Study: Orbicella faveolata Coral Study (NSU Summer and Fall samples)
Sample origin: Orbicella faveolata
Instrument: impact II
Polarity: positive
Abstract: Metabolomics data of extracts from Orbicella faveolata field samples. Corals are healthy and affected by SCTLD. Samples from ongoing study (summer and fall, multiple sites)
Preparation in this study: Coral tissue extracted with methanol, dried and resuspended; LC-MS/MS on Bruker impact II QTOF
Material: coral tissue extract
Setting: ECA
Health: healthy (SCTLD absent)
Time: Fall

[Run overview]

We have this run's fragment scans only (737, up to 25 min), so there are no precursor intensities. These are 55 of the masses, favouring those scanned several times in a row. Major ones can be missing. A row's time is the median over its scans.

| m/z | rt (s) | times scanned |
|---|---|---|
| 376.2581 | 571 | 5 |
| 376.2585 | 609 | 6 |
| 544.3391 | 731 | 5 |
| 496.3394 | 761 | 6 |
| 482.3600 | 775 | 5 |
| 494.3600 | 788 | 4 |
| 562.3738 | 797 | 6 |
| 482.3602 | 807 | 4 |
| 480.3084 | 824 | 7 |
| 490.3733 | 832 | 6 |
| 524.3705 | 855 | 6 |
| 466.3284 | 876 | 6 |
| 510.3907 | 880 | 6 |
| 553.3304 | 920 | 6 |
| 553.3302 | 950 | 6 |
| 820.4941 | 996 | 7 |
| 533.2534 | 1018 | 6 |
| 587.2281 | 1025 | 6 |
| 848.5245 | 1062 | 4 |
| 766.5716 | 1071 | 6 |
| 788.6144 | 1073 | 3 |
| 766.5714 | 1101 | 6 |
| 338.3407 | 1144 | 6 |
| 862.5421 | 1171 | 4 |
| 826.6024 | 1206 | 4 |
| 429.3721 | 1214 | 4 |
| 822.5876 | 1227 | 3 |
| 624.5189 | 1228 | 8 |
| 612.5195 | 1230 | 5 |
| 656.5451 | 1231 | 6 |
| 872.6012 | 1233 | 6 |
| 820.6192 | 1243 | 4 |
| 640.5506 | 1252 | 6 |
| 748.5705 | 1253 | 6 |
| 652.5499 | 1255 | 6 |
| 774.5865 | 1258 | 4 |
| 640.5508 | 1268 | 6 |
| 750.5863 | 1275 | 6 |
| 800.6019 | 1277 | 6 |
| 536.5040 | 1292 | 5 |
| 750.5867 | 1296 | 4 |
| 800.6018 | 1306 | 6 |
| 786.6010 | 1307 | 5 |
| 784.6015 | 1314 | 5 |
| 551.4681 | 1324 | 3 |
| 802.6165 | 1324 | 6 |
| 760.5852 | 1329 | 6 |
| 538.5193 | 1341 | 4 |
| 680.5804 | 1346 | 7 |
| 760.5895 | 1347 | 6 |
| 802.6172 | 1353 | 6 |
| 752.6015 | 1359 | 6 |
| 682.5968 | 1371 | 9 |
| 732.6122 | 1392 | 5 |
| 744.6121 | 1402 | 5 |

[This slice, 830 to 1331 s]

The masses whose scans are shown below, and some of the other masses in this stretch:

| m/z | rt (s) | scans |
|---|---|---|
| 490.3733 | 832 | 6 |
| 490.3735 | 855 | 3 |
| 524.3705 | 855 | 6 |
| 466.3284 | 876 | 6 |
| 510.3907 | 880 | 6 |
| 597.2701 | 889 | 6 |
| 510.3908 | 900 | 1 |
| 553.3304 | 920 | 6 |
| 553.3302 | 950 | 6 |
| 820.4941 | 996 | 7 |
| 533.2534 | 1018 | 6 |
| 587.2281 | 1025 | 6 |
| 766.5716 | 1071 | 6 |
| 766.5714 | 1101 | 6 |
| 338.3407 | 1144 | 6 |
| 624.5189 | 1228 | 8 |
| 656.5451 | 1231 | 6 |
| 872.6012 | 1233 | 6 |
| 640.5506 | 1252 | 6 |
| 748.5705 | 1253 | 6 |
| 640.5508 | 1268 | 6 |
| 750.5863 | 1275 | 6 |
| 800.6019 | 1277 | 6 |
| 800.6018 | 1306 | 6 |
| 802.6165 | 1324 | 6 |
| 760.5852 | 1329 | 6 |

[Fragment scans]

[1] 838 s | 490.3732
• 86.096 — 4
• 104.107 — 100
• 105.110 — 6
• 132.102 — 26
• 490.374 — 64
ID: Likely LDGCC 16:0, CCCCCCCCCCCCCCCC(=O)OCC(O)COC(OCC[N+](C)(C)C)C(=O)[O-] or a close isomer (C26H51NO7, [M+H]+). (p = 0.84).
Fragment ions: 490.374 = C26H52NO7+ precursor; 132.102 = C6H14NO2+; 104.107 = C5H14NO+; 86.096 = C5H12N+

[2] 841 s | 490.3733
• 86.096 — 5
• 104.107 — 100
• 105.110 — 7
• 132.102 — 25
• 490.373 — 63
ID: Likely LDGCC 16:0, CCCCCCCCCCCCCCCC(=O)OCC(O)COC(OCC[N+](C)(C)C)C(=O)[O-] or a close isomer (C26H51NO7, [M+H]+). (p = 0.84).
Fragment ions: 490.373 = C26H52NO7+ precursor; 132.102 = C6H14NO2+; 104.107 = C5H14NO+; 86.096 = C5H12N+

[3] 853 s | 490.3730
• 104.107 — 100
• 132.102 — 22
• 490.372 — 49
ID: Likely LDGCC 16:0, CCCCCCCCCCCCCCCC(=O)OCC(O)COC(OCC[N+](C)(C)C)C(=O)[O-] or a close isomer (C26H51NO7, [M+H]+). (p = 0.81).
Fragment ions: 490.372 = C26H52NO7+ precursor; 132.102 = C6H14NO2+; 104.107 = C5H14NO+

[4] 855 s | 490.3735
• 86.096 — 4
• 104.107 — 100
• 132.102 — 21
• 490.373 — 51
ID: Likely LDGCC 16:0, CCCCCCCCCCCCCCCC(=O)OCC(O)COC(OCC[N+](C)(C)C)C(=O)[O-] or a close isomer (C26H51NO7, [M+H]+). (p = 0.81).
Fragment ions: 490.373 = C26H52NO7+ precursor; 132.102 = C6H14NO2+; 104.107 = C5H14NO+; 86.096 = C5H12N+

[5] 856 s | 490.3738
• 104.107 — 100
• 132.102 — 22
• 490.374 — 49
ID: Likely LDGCC 16:0, CCCCCCCCCCCCCCCC(=O)OCC(O)COC(OCC[N+](C)(C)C)C(=O)[O-] or a close isomer (C26H51NO7, [M+H]+). (p = 0.81).
Fragment ions: 490.374 = C26H52NO7+ precursor; 132.102 = C6H14NO2+; 104.107 = C5H14NO+

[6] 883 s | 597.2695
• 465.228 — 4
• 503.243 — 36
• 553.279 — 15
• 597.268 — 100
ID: Ion formula probably C34H37N4O6+. (p = 0.64).
Fragment ions: 597.268 = C34H37N4O6+ precursor; 553.279 = C33H37N4O4+ (CO2 lost); 465.228 = C29H29N4O2+
Ranked candidates for C34H36N4O6 [M+H]+: C=Cc1c2[nH]c(c1C)C=C1NC(C3=c4[nH]c(c(C)c4C(=O)C3C(=O)O)=Cc3[nH]c(c(=CO)c3CC)=C2)C(CCC(=O)O)C1C 36%; something else 64%

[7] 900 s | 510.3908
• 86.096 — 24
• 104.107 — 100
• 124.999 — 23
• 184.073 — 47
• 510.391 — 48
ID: Likely the lipid LPC O-18:0 (C26H56NO6P, [M+H]+). (p = 0.77).
Fragment ions: 510.391 = C26H57NO6P+ precursor; 124.999 = C2H6O4P+; 104.107 = C5H14NO+; 86.096 = C5H12N+

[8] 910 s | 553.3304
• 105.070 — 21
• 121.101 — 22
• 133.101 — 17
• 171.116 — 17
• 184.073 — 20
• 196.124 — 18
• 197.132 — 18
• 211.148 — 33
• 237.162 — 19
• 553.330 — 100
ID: Ranked ion formulas (unconfirmed): C37H45O4+, score 0.82. Assuming C37H45O4+: assigned ions: 211.148 C16H19+, 197.132 C15H17+, 171.116 C13H15+, 133.101 C10H13+, 121.101 C9H13+, 105.070 C8H9+. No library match.

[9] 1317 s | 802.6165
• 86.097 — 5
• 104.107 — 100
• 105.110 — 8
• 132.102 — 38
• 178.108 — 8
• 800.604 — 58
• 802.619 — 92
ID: C48H84NO8+; most likely C48H83NO8 as [M+H]+. No structure assigned. (p = 0.96).
Fragment ions: 802.619 = C48H84NO8+ precursor; 178.108 = C7H16NO4+; 132.102 = C6H14NO2+; 104.107 = C5H14NO+; 86.097 = C5H12N+

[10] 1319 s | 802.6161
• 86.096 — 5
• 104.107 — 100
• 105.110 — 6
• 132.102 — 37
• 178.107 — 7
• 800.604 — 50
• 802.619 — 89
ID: C48H84NO8+; most likely C48H83NO8 as [M+H]+. No structure assigned. (p = 0.96).
Fragment ions: 802.619 = C48H84NO8+ precursor; 178.107 = C7H16NO4+; 132.102 = C6H14NO2+; 104.107 = C5H14NO+; 86.096 = C5H12N+

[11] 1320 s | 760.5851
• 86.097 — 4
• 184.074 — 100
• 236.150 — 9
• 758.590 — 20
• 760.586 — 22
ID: phosphatidylcholine; PC 34:1; C42H82NO8P; [M+H]+.
Fragment ions: 760.586 = C42H83NO8P+ precursor; 236.150 = C10H22NO5+; 86.097 = C5H12N+

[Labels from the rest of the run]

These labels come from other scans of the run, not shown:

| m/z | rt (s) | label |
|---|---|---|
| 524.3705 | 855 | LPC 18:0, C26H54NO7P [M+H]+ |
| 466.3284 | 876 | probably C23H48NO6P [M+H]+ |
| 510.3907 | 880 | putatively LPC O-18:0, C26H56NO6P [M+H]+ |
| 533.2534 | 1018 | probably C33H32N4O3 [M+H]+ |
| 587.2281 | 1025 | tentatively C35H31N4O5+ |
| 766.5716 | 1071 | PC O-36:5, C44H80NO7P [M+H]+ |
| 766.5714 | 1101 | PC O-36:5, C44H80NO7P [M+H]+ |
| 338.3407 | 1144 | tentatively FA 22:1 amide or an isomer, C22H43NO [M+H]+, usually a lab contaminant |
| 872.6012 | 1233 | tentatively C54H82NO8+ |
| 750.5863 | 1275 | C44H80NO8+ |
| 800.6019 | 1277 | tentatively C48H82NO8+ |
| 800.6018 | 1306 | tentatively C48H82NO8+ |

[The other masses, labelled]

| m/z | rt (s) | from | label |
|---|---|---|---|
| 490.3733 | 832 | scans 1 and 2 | likely LDGCC 16:0 or an isomer, C26H51NO7 [M+H]+ |
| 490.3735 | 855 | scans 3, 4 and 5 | likely LDGCC 16:0 or an isomer, C26H51NO7 [M+H]+ |
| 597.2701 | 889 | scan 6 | tentatively C34H37N4O6+ |
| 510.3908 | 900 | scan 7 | likely LPC O-18:0, C26H56NO6P [M+H]+ |
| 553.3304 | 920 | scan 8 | no label |
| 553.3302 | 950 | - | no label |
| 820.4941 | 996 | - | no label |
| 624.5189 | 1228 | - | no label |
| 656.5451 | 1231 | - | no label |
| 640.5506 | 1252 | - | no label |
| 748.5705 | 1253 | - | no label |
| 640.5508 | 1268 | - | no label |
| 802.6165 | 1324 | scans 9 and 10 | probably C48H83NO8 [M+H]+ |
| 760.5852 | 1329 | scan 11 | PC 34:1, C42H82NO8P [M+H]+ |